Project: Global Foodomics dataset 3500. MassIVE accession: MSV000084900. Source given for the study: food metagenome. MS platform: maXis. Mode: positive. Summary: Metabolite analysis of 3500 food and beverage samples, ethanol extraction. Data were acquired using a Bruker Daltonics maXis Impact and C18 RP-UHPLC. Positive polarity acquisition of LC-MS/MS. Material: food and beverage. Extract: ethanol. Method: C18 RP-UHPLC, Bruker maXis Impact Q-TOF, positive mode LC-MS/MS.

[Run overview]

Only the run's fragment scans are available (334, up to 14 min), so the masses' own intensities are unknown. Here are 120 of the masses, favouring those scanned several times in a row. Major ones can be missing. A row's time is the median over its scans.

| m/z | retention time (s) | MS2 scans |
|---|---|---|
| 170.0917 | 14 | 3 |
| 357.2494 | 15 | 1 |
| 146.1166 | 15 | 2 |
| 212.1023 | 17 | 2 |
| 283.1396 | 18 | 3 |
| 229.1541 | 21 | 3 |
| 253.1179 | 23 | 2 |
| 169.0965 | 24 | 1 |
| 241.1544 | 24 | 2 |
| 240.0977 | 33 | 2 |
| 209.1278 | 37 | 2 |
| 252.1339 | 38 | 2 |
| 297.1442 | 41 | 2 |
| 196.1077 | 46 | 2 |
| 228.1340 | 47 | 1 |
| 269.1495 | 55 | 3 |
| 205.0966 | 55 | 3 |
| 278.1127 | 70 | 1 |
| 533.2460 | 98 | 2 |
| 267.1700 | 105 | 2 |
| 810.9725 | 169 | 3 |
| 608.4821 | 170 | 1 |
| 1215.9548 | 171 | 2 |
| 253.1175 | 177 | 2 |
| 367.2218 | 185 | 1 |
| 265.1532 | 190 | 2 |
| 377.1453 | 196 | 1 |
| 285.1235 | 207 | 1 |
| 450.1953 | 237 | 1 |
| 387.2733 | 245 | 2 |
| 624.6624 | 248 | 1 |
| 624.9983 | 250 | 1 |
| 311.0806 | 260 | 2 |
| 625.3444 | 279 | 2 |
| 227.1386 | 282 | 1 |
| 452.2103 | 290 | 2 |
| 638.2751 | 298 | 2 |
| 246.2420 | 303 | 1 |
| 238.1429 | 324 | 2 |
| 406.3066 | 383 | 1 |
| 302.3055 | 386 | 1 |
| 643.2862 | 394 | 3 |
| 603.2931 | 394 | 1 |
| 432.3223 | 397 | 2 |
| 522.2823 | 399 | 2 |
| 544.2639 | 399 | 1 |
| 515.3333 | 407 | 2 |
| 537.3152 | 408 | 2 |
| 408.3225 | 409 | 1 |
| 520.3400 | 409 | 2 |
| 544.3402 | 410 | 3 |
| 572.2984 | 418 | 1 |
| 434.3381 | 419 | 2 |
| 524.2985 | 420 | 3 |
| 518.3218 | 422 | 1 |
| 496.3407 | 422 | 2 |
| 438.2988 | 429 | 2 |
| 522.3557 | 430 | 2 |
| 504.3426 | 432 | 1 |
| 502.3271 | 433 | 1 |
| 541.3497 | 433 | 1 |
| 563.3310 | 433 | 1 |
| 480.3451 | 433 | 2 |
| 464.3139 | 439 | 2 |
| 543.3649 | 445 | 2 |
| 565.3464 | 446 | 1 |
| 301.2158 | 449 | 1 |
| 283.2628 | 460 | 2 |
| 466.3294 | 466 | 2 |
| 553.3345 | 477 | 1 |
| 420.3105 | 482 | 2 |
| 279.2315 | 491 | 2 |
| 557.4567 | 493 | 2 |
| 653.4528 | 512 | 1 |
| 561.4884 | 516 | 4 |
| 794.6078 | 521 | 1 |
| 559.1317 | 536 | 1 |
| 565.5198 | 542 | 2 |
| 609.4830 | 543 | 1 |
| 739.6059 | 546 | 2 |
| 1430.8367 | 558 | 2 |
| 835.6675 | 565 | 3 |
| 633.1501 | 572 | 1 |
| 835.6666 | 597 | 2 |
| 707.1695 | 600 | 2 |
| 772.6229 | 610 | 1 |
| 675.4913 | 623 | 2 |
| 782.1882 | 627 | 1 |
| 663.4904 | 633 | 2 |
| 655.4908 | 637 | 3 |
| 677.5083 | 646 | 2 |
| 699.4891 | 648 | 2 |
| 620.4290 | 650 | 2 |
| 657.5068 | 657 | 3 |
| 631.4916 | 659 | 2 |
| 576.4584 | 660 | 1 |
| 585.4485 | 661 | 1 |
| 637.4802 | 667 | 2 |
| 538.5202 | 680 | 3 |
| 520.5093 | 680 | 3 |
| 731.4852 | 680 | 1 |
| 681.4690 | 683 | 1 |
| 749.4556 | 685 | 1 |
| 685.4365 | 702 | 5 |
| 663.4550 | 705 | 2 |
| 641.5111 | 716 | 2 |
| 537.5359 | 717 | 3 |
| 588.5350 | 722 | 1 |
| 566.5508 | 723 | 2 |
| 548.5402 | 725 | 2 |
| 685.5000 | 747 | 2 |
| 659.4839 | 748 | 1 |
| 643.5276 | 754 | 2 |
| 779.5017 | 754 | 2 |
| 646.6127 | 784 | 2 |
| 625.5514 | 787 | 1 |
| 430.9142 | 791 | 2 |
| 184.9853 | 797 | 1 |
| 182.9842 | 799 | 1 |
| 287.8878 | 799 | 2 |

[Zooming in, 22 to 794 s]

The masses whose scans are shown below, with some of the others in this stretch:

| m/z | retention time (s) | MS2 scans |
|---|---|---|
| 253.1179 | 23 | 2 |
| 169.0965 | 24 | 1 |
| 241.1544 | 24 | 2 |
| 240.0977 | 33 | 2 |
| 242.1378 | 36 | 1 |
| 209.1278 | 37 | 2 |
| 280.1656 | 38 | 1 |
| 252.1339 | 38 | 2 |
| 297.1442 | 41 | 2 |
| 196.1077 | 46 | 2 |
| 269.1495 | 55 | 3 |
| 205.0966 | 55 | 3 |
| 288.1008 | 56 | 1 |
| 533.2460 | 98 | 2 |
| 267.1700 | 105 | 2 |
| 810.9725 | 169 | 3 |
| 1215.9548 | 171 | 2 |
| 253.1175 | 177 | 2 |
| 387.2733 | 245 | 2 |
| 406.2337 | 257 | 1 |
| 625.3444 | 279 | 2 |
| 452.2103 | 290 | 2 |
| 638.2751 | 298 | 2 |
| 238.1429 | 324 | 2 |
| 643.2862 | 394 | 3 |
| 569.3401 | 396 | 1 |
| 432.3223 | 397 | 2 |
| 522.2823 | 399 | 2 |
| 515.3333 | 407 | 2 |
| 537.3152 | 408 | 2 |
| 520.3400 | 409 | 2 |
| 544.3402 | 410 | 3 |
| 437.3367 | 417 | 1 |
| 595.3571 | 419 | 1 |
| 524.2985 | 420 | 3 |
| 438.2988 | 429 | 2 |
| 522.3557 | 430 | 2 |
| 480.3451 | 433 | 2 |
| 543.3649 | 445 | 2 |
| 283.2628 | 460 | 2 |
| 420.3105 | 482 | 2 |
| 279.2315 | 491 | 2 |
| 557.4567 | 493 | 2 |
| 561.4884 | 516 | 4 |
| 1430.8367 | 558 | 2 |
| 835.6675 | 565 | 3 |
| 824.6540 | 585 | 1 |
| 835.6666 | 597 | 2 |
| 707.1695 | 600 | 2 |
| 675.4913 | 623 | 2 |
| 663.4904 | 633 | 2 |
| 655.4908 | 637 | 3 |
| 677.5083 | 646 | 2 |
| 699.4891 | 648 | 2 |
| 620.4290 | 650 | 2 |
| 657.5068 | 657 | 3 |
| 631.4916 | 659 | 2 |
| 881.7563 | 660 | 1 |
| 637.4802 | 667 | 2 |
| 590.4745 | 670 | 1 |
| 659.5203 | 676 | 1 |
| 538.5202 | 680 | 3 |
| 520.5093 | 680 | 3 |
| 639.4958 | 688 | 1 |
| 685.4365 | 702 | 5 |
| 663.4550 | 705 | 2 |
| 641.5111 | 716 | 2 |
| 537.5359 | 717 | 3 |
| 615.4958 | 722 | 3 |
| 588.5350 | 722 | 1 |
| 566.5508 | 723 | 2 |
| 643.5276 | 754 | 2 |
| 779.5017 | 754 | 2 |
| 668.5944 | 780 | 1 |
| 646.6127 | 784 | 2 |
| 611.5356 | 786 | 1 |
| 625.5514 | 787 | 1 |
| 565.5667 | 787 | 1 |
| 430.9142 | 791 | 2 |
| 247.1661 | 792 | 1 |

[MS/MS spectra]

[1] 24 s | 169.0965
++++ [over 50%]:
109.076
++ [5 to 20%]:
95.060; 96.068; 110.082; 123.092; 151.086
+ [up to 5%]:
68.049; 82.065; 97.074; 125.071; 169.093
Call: Ion C8H13N2O2+, likely [M+H]+ of C8H12N2O2; structure open. Confidence 0.88.
Assigned peaks: 151.086 C8H11N2O+ (H2O lost); 123.092 C7H11N2+ (CH2O2 lost); 109.076 C6H9N2+ (C2H4O2 lost); 95.060 C5H7N2+ (C3H6O2 lost)

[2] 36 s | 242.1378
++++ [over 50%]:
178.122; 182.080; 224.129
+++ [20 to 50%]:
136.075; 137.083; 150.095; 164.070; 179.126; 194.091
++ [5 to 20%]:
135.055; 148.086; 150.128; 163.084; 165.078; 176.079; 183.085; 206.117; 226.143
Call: Ion C12H20NO4+, likely [M+H]+ of C12H19NO4; structure open. Confidence 0.76.
Assigned peaks: 224.129 C12H18NO3+ (H2O lost); 206.117 C12H16NO2+ (2 H2O lost); 182.080 C9H12NO3+ (C3H8O lost); 178.122 C11H16NO+ (CH2O2 + H2O lost); 165.078 C9H11NO2+•; 164.070 C9H10NO2+; 150.128 C10H16N+ (C2H4O4 lost); 137.083 C8H11NO+•; 136.075 C8H10NO+ (C4H10O3 lost)

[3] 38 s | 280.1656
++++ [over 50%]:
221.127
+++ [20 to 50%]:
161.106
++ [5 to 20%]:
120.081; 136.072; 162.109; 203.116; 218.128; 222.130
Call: Ion C14H22N3O3+, likely [M+H]+ of C14H21N3O3; structure open. Confidence 0.85.
Assigned peaks: 221.127 C12H17N2O2+ (C2H5NO lost); 218.128 C12H16N3O+ (C2H6O2 lost); 203.116 C12H15N2O+ (C2H7NO2 lost); 161.106 C10H13N2+ (C4H9NO3 lost); 136.072 C3H10N3O3+ (C11H12 lost); 120.081 C8H10N+ (C6H12N2O3 lost)

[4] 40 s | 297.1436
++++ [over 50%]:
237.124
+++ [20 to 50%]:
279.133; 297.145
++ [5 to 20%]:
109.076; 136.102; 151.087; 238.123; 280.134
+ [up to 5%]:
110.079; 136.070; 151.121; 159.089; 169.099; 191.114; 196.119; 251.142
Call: Ion C14H21N2O5+, likely [M+H]+ of C14H20N2O5; structure open. Confidence 0.85.
Assigned peaks: 297.145 precursor; 279.133 C14H19N2O4+ (H2O lost); 237.124 C12H17N2O3+ (C2H4O2 lost); 151.087 C8H11N2O+ (C6H10O4 lost); 109.076 C6H9N2+ (C8H12O5 lost)

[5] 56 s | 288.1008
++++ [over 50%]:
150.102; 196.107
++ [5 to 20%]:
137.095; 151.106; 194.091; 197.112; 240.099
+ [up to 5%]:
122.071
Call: Tentative formulas, best first: C11H18N3O4S+ 0.37.

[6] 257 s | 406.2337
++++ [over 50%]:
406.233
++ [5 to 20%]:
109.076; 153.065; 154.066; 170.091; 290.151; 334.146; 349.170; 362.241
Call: Best ion formula, uncertain: C21H32N3O5+. Confidence 0.50.
Assigned peaks: 406.233 precursor; 362.241 C20H32N3O3+ (CO2 lost); 290.151 C20H20NO+; 170.091 C7H12N3O2+; 153.065 C7H9N2O2+; 109.076 C6H9N2+

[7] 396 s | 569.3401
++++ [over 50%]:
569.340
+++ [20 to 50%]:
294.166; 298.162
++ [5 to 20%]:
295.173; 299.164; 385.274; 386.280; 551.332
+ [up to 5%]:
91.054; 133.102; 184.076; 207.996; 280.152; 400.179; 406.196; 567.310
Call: Ion C27H50N2NaO9+, likely [M+Na]+ of C27H50N2O9; structure open. Confidence 0.84.
Assigned peaks: 569.340 precursor; 385.274 C25H37O3+; 294.166 C14H25NNaO4+; 184.076 C12H10NO+; 133.102 C10H13+

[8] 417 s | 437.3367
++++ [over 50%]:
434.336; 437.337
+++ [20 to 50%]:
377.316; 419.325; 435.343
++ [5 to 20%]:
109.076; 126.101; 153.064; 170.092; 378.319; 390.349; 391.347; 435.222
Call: Losses from the precursor: H2O to 419.325. Low-mass fragments fit 126.101 C6H12N3+, 109.076 C6H9N2+.

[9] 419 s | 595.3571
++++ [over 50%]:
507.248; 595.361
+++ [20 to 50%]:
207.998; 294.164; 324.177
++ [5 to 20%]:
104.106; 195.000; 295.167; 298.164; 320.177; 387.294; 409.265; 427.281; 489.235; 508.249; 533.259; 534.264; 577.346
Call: Losses from the precursor: H2O to 577.346. Low-mass fragments fit 104.106 C5H14NO+.

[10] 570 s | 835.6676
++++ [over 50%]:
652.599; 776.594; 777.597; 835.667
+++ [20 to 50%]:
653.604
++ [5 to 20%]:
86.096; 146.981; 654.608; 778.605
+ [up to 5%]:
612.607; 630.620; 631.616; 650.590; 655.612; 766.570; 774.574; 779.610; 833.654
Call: Composition C47H93N2NaO6P+; not identified further. Confidence 1.00. Class: Sphingolipids.
Assigned peaks: 835.667 precursor; 778.605 C44H86NNaO6P+ (C3H7N lost); 146.981 C2H5NaO4P+; 86.096 C5H12N+

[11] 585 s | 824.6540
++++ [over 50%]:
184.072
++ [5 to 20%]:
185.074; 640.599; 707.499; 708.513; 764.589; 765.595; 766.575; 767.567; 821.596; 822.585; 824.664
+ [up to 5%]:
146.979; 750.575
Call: Ion C48H91NO7P+, likely [M+H]+ of C48H90NO7P; structure open. Confidence 0.80. Class: Glycerophospholipids.
Assigned peaks: 766.575 C44H81NO7P+ (C4H10 lost); 764.589 C45H83NO6P+ (C3H8O lost); 750.575 C44H81NO6P+ (C4H10O lost); 640.599 C43H78NO2+ (C5H13O5P lost); 184.072 C5H15NO4P+

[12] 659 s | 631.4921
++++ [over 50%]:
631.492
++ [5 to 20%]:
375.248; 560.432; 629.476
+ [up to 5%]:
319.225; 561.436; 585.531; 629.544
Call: Composition C37H68NaO6+; not identified further.

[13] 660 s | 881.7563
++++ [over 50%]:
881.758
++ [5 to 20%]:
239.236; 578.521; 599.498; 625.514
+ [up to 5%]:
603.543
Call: Best ion formula, uncertain: C55H102NaO6+. Confidence 0.84. Class: Glycerolipids.
Assigned peaks: 881.758 precursor; 625.514 C39H70NaO4+; 603.543 C41H72NaO+; 239.236 C16H31O+

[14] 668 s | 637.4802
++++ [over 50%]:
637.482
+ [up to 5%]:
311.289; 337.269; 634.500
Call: Best ion formula, uncertain: C39H66NaO5+. A better scan would help confirm this.

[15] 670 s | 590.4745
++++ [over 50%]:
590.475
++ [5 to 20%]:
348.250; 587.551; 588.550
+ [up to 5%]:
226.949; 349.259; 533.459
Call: Best ion formula, uncertain: C34H65NNaO5+.

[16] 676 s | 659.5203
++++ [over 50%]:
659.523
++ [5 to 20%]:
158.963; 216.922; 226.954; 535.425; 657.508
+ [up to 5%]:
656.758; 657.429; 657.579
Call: Composition C39H72NaO6+; not identified further. A better scan would help confirm this.

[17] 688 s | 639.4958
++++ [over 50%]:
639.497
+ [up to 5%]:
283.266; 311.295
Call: Best ion formula, uncertain: C41H67O5+.
Assigned peaks: 639.497 precursor; 311.295 C20H39O2+

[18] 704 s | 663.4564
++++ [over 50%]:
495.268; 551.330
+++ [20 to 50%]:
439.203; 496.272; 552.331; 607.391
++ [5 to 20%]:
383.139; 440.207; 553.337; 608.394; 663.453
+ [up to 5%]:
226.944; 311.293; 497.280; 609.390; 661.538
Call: Likely Tris(2,4-di-tert-butylphenyl)phosphate, CC(C)(C)c1ccc(OP(=O)(Oc2ccc(C(C)(C)C)cc2C(C)(C)C)Oc2ccc(C(C)(C)C)cc2C(C)(C)C)c(C(C)(C)C)c1 (C42H63O4P, [M+H]+).

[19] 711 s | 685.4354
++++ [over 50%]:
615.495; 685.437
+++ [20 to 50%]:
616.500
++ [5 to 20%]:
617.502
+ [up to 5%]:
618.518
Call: Elutes with scan 18, and together they fit one molecule, C42H63O4P, as [M+H]+ there and [M+Na]+ here. So this ion is probably C42H63NaO4P+.

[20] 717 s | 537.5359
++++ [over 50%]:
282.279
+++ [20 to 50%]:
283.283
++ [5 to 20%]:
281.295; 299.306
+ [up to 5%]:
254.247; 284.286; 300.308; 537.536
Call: Tentatively N-[2-(hexadecanoylamino)ethyl]hexadecanamide, CCCCCCCCCCCCCCCC(=O)NCCNC(=O)CCCCCCCCCCCCCCC or a related isomer (C34H68N2O2, [M+H]+). Confidence 0.68. Class: Fatty Acyls.
Assigned peaks: 537.536 precursor; 299.306 C18H39N2O+; 282.279 C18H36NO+; 281.295 C18H37N2+

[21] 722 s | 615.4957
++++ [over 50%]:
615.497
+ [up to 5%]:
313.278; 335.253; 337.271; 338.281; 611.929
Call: Best ion formula, uncertain: C37H68NaO5+. Confidence 0.78. Class: Glycerolipids.
Assigned peaks: 615.497 precursor; 335.253 C19H36NaO3+

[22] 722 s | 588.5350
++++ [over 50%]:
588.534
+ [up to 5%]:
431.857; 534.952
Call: Best ion formula, uncertain: C38H70NO3+. A better scan would help confirm this.

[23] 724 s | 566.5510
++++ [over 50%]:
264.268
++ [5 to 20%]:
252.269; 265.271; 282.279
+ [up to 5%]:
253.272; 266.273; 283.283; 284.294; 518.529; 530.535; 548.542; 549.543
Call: Fragments are those of a ceramide. Mass fits Cer 18:1;O2/18:0, C36H71NO3, as [M+H]+.
Assigned peaks: 282.279 C18H36NO+; 264.268 C18H34N+; 252.269 C17H34N+

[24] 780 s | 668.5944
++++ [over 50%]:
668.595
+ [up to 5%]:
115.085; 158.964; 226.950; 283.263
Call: Composition C42H79NNaO3+; not identified further. Another ion of the same compound would help confirm this.

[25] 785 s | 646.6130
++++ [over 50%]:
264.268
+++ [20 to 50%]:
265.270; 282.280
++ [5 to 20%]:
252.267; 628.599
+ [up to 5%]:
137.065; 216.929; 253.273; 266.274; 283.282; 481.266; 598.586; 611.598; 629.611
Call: Lipid: Cer 18:1;O2/24:2 (C42H79NO3, [M+H]+).
Assigned peaks: 628.599 C42H78NO2+ (H2O lost); 264.268 C18H34N+; 252.267 C17H34N+

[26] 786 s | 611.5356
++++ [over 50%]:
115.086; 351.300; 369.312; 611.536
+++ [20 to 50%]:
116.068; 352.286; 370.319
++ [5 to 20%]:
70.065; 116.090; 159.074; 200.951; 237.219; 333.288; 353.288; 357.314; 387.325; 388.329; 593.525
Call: Best ion formula, uncertain: C36H71N2O5+. The call may need more than this one scan. Confidence 0.73.
Structure candidates for C36H70N2O5 [M+H]+, most likely first: CCCCCCCCCCCCCCCC(=O)OC(CCCCCCC)CCCCCCC(=O)NC(CCCN)C(=O)O 0.06; CCCCCCCCCCCCCCCC(=O)OC(CCCCCCCCCCCC)CC(=O)NC(CCCN)C(=O)O (in silico) 0.04; other 0.90
Assigned peaks: 611.536 precursor; 593.525 C36H69N2O4+ (H2O lost); 351.300 C21H39N2O2+; 333.288 C21H37N2O+; 115.086 C5H11N2O+; 70.065 C4H8N+

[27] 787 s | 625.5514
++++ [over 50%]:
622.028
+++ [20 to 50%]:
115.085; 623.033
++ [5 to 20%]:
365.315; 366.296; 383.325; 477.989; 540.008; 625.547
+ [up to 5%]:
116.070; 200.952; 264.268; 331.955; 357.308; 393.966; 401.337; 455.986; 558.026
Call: Composition C37H73N2O5+; not identified further. Some main peaks are unassigned, so the spectrum may be mixed.

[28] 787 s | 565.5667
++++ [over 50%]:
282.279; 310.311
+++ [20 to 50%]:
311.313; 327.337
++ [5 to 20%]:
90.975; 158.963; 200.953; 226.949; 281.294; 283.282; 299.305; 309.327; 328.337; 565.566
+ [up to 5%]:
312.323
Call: Tentatively N-[2-(hexadecanoylamino)ethyl]octadecanamide, CCCCCCCCCCCCCCCCCC(=O)NCCNC(=O)CCCCCCCCCCCCCCC or a related isomer (C36H72N2O2, [M+H]+). Confidence 0.55. Class: Fatty Acyls.
Assigned peaks: 565.566 precursor; 327.337 C20H43N2O+; 310.311 C20H40NO+; 299.305 C18H39N2O+; 282.279 C18H36NO+; 281.294 C18H37N2+

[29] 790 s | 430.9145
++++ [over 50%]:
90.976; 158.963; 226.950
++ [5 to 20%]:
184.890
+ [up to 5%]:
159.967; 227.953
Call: Reads as salt cluster ion. Confidence 0.84.

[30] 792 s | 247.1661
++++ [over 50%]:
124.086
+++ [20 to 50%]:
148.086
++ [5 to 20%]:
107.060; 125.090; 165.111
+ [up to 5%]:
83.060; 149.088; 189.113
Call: Best ion formula, uncertain: C12H19N6+. Confidence 0.74.
Assigned peaks: 148.086 C8H10N3+ (C4H9N3 lost); 124.086 C6H10N3+ (C6H9N3 lost); 107.060 C6H7N2+ (C6H12N4 lost); 83.060 C4H7N2+ (C8H12N4 lost)

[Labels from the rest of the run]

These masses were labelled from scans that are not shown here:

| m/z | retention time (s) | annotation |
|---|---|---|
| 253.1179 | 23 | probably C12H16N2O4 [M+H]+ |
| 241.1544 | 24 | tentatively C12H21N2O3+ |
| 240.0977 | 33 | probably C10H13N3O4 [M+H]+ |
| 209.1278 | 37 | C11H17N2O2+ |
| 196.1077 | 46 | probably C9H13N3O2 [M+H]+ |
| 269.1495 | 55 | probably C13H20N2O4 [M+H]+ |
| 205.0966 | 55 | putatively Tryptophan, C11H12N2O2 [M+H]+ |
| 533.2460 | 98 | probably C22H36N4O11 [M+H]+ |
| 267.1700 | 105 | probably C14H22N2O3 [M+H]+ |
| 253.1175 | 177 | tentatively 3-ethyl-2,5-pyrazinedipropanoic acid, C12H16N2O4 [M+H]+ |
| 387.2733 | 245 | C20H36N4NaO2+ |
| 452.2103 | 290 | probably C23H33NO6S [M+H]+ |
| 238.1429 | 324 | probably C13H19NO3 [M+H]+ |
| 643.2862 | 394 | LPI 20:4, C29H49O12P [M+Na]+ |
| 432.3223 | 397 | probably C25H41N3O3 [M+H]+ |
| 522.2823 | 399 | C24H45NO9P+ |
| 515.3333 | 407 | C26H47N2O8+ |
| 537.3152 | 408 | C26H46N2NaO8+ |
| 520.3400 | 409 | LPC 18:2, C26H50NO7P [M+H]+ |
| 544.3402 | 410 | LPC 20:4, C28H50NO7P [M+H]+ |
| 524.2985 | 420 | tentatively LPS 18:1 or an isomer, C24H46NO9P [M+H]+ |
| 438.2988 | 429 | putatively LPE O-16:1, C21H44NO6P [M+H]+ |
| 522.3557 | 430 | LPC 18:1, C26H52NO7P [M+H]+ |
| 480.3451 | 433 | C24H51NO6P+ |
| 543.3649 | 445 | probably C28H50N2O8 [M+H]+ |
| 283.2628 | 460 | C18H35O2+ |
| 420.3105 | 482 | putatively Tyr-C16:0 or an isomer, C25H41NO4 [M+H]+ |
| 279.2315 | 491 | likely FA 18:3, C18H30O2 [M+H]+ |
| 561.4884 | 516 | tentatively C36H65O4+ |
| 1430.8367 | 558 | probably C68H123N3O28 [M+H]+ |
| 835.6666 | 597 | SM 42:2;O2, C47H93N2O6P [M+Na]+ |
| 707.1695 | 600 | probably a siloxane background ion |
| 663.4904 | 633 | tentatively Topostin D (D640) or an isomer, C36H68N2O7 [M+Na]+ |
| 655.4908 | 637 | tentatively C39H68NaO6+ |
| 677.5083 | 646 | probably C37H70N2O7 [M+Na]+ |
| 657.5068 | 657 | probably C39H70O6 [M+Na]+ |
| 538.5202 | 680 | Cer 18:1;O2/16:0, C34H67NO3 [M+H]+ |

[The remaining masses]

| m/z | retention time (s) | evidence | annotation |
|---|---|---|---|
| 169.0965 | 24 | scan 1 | probably C8H12N2O2 [M+H]+ |
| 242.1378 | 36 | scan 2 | probably C12H19NO4 [M+H]+ |
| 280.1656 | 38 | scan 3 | probably C14H21N3O3 [M+H]+ |
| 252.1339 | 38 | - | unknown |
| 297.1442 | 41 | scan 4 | probably C14H20N2O5 [M+H]+ |
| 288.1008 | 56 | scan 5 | unknown |
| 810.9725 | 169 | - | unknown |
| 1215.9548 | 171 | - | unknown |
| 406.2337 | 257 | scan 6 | tentatively C21H32N3O5+ |
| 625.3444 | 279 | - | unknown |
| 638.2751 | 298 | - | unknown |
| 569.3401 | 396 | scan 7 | probably C27H50N2O9 [M+Na]+ |
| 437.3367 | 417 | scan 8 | unknown |
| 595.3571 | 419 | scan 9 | unknown |
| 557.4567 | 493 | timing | probably [2M+H]+ of the molecule that gives 279.2315 (likely FA 18:3) |
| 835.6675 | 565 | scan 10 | C47H93N2NaO6P+ |
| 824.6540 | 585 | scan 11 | probably C48H90NO7P [M+H]+ |
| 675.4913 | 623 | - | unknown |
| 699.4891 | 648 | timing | probably [M+2Na-H]+ of the molecule that gives 677.5083 (C37H70N2O7) |
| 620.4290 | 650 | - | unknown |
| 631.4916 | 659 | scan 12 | probably C37H68NaO6+ |
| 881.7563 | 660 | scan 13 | tentatively C55H102NaO6+ |
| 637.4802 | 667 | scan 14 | tentatively C39H66NaO5+ |
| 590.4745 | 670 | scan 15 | tentatively C34H65NNaO5+ |
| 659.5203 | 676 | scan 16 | probably C39H72NaO6+ |
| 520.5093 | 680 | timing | probably [M+H-H2O]+ of the molecule that gives 538.5202 (Cer 18:1;O2/16:0) |
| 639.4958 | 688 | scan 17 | tentatively C41H67O5+ |
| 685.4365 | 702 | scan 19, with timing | probably [M+Na]+ of the molecule that gives 663.4550 (likely Tris(2,4-di-tert-butylphenyl)phosphate), usually a lab contaminant |
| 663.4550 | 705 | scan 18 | likely Tris(2,4-di-tert-butylphenyl)phosphate, C42H63O4P [M+H]+, usually a lab contaminant |
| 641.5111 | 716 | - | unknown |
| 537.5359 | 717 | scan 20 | tentatively N-[2-(hexadecanoylamino)ethyl]hexadecanamide or an isomer, C34H68N2O2 [M+H]+, usually a lab contaminant |
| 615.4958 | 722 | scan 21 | tentatively C37H68NaO5+ |
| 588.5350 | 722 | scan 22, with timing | tentatively C38H70NO3+, though it may just be [M+Na]+ of the molecule that gives 566.5508 (Cer 18:1;O2/18:0) |
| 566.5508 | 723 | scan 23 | Cer 18:1;O2/18:0, C36H71NO3 [M+H]+ |
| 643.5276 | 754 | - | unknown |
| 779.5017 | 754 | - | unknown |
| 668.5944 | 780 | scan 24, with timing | probably [M+Na]+ of the molecule that gives 646.6127 (Cer 18:1;O2/24:2) |
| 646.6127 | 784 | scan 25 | Cer 18:1;O2/24:2, C42H79NO3 [M+H]+ |
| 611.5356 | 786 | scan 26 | tentatively C36H71N2O5+ |
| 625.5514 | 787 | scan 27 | probably C37H73N2O5+ (the spectrum may be mixed) |
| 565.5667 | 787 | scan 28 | tentatively N-[2-(hexadecanoylamino)ethyl]octadecanamide or an isomer, C36H72N2O2 [M+H]+, usually a lab contaminant |
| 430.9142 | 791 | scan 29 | probably a salt cluster ion |
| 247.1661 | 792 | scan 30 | tentatively C12H19N6+ |

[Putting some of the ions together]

- At 491 s, 2 masses probably come from one molecule, likely FA 18:3 (C18H30O2): 279.2315 [M+H]+ and 557.4567 [2M+H]+.
- At 646 s, 2 masses probably come from one molecule, C37H70N2O7: 677.5083 [M+Na]+ and 699.4891 [M+2Na-H]+.
- At 680 s, 2 masses probably come from one molecule, Cer 18:1;O2/16:0 (C34H67NO3): 538.5202 [M+H]+ and 520.5093 [M+H-H2O]+.
- At 705 s, 2 masses probably come from one molecule, likely Tris(2,4-di-tert-butylphenyl)phosphate (C42H63O4P), usually a lab contaminant: 663.4550 [M+H]+ and 685.4365 [M+Na]+.
- At 784 s, 2 masses probably come from one molecule, Cer 18:1;O2/24:2 (C42H79NO3): 646.6127 [M+H]+ and 668.5944 [M+Na]+.